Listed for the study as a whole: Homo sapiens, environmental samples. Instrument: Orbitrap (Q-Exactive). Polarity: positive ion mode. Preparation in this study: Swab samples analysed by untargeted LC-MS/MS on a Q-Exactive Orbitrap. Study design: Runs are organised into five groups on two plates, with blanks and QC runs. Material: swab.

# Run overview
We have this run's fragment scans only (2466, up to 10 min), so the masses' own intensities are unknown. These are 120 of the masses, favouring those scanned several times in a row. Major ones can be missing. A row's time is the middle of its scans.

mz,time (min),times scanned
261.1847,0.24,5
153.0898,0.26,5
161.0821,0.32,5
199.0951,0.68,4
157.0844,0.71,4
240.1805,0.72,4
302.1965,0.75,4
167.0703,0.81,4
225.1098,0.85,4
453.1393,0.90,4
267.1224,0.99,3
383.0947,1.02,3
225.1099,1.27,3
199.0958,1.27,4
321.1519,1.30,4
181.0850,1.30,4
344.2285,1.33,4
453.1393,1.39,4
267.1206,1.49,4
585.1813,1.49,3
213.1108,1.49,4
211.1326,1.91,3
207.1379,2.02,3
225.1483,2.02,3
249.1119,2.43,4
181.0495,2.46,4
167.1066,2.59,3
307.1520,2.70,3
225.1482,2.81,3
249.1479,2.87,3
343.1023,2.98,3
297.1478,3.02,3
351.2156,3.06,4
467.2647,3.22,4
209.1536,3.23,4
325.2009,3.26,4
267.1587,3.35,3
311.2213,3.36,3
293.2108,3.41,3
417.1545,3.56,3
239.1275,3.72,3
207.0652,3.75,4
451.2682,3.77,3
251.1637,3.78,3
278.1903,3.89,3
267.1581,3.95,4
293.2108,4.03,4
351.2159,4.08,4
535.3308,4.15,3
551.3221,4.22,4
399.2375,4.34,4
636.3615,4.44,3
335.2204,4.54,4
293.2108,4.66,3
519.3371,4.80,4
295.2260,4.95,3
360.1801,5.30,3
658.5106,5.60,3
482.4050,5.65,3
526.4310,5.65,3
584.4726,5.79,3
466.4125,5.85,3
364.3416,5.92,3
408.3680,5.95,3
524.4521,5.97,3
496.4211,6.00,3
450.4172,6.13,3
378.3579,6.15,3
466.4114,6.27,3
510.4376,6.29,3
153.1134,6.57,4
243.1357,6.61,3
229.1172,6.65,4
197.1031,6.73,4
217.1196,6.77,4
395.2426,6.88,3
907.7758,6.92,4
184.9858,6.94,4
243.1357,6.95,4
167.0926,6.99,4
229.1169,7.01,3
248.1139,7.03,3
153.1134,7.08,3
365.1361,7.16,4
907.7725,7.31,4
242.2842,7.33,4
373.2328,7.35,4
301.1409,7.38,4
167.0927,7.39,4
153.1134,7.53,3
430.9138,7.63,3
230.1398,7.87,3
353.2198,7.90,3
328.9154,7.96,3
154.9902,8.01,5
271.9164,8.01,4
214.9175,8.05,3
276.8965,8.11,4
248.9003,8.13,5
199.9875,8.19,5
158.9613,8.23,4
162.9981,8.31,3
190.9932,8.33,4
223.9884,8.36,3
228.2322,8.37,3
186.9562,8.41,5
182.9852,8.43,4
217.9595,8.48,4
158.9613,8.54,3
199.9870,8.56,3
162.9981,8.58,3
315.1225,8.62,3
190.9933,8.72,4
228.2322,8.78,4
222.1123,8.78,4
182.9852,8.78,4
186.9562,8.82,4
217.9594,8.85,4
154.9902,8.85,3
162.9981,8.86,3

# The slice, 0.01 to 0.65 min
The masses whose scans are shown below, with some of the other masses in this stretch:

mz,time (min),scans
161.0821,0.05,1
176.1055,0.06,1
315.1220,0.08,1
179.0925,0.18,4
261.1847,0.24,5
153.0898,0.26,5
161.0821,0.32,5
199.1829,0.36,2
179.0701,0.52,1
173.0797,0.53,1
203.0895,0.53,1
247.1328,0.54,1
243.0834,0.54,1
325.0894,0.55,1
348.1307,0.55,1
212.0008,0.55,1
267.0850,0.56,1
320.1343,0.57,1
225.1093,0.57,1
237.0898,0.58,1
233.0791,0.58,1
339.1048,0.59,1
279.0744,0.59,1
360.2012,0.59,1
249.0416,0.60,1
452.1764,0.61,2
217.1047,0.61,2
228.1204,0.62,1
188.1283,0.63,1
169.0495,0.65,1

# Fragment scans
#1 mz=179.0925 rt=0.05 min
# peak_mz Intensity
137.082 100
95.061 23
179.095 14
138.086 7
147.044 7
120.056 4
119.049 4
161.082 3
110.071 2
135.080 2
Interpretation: Best ion formula, uncertain: C8H11N4O+. Estimated probability 0.80.
Annotated peaks: 179.095 = precursor; 137.082 = C6H9N4+; 120.056 = C6H6N3+; 95.061 = C5H7N2+

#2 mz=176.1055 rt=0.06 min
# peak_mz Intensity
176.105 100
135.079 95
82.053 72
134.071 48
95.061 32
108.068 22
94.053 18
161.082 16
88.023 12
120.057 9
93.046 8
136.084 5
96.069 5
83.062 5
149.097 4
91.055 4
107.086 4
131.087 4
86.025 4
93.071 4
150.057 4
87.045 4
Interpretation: By mass alone: 161.082 C8H9N4+, 134.071 C7H8N3+. No confident formula. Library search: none.

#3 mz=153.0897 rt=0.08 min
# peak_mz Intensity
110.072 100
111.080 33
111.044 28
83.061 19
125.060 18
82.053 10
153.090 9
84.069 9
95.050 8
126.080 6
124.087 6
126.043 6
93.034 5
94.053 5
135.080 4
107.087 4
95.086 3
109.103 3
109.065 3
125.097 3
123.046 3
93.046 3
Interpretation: C9H13O2+; most likely C9H12O2 as [M+H]+. No structure assigned.

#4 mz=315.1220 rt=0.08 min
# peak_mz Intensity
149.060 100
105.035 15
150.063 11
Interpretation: [M+H]+ of C18H18O5; probably Diethylene glycol dibenzoate, O=C(OCCOCCOC(=O)c1ccccc1)c1ccccc1 or a near isomer. Estimated probability 0.89.
Annotated peaks: 149.060 = C9H9O2+
Candidates for C18H18O5 [M+H]+, with the chance of each: Diethylene glycol dibenzoate, O=C(OCCOCCOC(=O)c1ccccc1)c1ccccc1 0.42; none of these 0.58

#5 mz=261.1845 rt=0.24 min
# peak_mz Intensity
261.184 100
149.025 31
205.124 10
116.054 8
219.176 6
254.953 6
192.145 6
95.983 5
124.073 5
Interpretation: Best ion formula, uncertain: C17H25O2+. A better scan would help confirm this.

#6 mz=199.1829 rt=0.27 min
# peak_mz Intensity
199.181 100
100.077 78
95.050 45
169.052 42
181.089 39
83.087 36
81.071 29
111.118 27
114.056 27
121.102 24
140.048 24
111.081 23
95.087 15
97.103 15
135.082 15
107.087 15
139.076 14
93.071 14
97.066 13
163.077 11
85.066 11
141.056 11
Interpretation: No confident formula. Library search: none.

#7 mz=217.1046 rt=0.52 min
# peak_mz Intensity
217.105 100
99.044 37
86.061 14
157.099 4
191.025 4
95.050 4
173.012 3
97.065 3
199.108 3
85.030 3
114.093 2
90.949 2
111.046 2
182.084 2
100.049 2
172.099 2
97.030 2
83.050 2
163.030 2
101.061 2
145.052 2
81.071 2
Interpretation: No confident formula. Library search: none.

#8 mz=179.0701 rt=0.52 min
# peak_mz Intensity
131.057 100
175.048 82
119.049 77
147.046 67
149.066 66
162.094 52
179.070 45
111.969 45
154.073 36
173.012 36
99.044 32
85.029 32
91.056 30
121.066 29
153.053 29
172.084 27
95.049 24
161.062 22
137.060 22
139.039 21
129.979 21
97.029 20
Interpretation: Best ion formula, uncertain: C10H11O3+. Much of the strong signal is not assigned to this ion.

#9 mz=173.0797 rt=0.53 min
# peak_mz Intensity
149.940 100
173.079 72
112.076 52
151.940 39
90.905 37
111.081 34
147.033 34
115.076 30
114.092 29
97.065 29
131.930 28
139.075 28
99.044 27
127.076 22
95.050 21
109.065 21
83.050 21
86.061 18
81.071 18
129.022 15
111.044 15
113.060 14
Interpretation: Neutral losses: C2H4O2 to 113.060, CH2O2 + H2O to 109.065. By mass alone: 127.076 C7H11O2+, 115.076 C6H11O2+, 113.060 C6H9O2+, 112.076 C6H10NO+, 111.081 C7H11O+, 111.044 C6H7O2+, 109.065 C7H9O+, 99.044 C5H7O2+, 97.065 C6H9O+, 95.050 C6H7O+, 83.050 C5H7O+, 81.071 C6H9+. No confident formula. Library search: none.

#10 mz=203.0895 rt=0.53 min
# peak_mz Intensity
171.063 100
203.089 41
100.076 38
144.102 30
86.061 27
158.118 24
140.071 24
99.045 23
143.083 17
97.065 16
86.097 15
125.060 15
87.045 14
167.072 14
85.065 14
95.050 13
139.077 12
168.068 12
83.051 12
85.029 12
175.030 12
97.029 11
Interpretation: Neutral losses: CH4O to 171.063. By mass alone: 100.076 C5H10NO+, 86.061 C4H8NO+. No confident formula. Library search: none.

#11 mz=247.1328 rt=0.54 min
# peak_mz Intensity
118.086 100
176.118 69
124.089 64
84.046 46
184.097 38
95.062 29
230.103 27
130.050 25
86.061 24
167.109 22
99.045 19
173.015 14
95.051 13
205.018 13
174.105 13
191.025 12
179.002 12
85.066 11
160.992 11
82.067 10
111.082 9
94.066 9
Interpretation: By mass alone: 99.045 C5H7O2+. No confident formula. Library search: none.

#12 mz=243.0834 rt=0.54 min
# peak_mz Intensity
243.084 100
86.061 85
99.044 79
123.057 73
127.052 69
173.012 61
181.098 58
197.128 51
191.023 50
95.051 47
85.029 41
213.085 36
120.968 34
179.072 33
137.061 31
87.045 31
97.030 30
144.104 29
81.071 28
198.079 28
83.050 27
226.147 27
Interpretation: Ion formula C9H16NaO6+; adduct and structure open. Another ion of the same compound would help confirm this. Much of the strong signal is not assigned to this ion.

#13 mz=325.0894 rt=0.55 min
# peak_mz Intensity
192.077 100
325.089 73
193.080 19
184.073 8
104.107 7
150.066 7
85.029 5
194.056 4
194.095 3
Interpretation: Best ion formula, uncertain: C13H18NaO8+. Estimated probability 0.85.
Annotated peaks: 325.089 = precursor; 85.029 = C4H5O2+

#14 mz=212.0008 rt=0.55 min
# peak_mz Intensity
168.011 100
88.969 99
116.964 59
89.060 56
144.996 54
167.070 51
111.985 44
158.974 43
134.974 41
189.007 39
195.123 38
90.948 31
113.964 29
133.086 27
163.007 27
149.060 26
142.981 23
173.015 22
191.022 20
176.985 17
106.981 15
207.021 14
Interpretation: Reads as iron adduct ion (FeC7H10NO3+). Estimated probability 0.93.

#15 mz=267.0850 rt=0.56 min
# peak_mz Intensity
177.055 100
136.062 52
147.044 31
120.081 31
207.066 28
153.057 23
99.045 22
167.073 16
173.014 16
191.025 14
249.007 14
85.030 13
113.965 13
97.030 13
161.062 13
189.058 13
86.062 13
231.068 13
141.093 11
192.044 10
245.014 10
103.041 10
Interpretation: By mass alone: 136.062 C5H6N5+, 120.081 C8H10N+, 99.045 C5H7O2+. No confident formula. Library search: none.

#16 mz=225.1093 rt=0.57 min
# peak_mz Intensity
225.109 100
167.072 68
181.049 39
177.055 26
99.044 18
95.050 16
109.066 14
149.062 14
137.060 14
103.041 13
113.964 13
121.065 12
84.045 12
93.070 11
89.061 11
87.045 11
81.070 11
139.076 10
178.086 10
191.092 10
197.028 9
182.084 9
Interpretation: By mass alone: 99.044 C5H7O2+, 81.070 C6H9+. No confident formula. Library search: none.

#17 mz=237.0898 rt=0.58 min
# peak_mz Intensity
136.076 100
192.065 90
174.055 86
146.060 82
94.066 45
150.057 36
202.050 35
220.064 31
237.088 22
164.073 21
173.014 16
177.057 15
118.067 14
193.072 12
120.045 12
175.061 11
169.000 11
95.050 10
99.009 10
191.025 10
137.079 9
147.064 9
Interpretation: [M+H]+ of C11H12N2O4; a weak lead is Formylkynurenine, NC(CC(=O)c1ccccc1NC=O)C(=O)O or something close to it. Estimated probability 0.67.
Annotated peaks: 237.088 = precursor; 202.050 = C11H8NO3+; 192.065 = C10H10NO3+; 174.055 = C10H8NO2+; 146.060 = C9H8NO+; 136.076 = C8H10NO+; 120.045 = C7H6NO+; 95.050 = C6H7O+; 94.066 = C6H8N+
Candidates for C11H12N2O4 [M+H]+, with the chance of each: Formylkynurenine, NC(CC(=O)c1ccccc1NC=O)C(=O)O 0.21; none of these 0.79

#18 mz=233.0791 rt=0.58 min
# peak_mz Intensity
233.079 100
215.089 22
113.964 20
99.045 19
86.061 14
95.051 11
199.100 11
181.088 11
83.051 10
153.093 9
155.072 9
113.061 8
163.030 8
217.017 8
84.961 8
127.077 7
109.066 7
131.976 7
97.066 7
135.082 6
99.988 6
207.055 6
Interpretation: Best ion formula, uncertain: C11H14NaO4+. The call may need more than this one scan.

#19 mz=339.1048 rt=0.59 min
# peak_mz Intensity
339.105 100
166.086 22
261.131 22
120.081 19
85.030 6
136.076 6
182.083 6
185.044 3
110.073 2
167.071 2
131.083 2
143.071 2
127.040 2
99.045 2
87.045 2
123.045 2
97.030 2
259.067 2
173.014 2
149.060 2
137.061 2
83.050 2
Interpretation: By mass alone: 136.076 C8H10NO+, 120.081 C8H10N+. No confident formula. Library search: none.

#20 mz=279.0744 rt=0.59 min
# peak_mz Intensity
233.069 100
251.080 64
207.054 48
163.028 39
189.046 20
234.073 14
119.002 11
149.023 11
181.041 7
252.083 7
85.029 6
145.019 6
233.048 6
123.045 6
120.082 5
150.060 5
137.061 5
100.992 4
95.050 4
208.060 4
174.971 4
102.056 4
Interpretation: Likely metal adduct ion. Estimated probability 0.60.

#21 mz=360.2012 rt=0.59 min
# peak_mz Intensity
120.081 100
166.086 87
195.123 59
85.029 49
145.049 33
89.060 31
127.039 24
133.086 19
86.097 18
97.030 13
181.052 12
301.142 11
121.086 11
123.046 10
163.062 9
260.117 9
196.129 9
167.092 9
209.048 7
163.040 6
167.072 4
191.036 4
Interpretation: Best ion formula, uncertain: C17H30NO7+. A better scan would help confirm this. Estimated probability 0.81.
Annotated peaks: 195.123 = C8H19O5+; 181.052 = C12H7NO+•; 166.086 = C9H12NO2+; 163.040 = C9H7O3+; 145.049 = C6H9O4+; 133.086 = C6H13O3+; 127.039 = C6H7O3+; 89.060 = C4H9O2+; 85.029 = C4H5O2+

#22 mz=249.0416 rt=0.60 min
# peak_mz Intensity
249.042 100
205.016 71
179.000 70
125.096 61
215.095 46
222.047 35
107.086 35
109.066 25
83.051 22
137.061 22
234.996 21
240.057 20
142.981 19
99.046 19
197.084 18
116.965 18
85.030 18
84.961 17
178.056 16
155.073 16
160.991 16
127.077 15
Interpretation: By mass alone: 107.086 C8H11+. No confident formula. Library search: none.

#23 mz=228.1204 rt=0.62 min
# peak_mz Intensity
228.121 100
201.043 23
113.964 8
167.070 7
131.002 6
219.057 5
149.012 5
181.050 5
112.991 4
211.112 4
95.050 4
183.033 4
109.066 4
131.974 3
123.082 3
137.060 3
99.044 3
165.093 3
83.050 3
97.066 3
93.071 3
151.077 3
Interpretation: Ion formula C9H19NNaO4+; adduct and structure open. Another ion of the same compound would help confirm this.

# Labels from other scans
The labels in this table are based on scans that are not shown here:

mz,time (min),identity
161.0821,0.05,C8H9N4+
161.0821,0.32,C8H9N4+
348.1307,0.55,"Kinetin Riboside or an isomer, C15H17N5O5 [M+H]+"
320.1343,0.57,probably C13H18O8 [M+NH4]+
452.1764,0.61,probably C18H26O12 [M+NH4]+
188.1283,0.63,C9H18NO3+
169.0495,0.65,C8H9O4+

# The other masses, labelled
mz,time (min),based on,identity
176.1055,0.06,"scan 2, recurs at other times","no label (perhaps background, or a peak's tail)"
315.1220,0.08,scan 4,"likely Diethylene glycol dibenzoate or an isomer, C18H18O5 [M+H]+, usually a lab contaminant"
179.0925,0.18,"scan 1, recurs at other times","tentatively C8H11N4O+ (perhaps background, or a peak's tail)"
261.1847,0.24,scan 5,tentatively C17H25O2+
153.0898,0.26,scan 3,probably C9H12O2 [M+H]+
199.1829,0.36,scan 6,no label
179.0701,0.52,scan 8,tentatively C10H11O3+ (the spectrum may be mixed)
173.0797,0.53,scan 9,no label
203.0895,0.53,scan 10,no label
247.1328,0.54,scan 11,no label
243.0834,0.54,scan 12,probably C9H16NaO6+ (the spectrum may be mixed)
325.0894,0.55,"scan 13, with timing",probably [M+Na]+ of the molecule that gives 320.1343 (C13H18O8)
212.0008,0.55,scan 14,probably an iron adduct ion
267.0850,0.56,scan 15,no label
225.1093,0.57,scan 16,no label
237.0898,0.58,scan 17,"tentatively Formylkynurenine or an isomer, C11H12N2O4 [M+H]+"
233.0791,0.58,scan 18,tentatively C11H14NaO4+
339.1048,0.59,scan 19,no label
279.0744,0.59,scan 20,probably a metal adduct ion
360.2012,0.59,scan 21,tentatively C17H30NO7+
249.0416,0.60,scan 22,no label
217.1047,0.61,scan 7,no label
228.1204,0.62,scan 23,probably C9H19NNaO4+

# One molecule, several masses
- At 0.57 min, 2 masses probably come from one molecule, C13H18O8: 320.1343 [M+NH4]+ and 325.0894 [M+Na]+.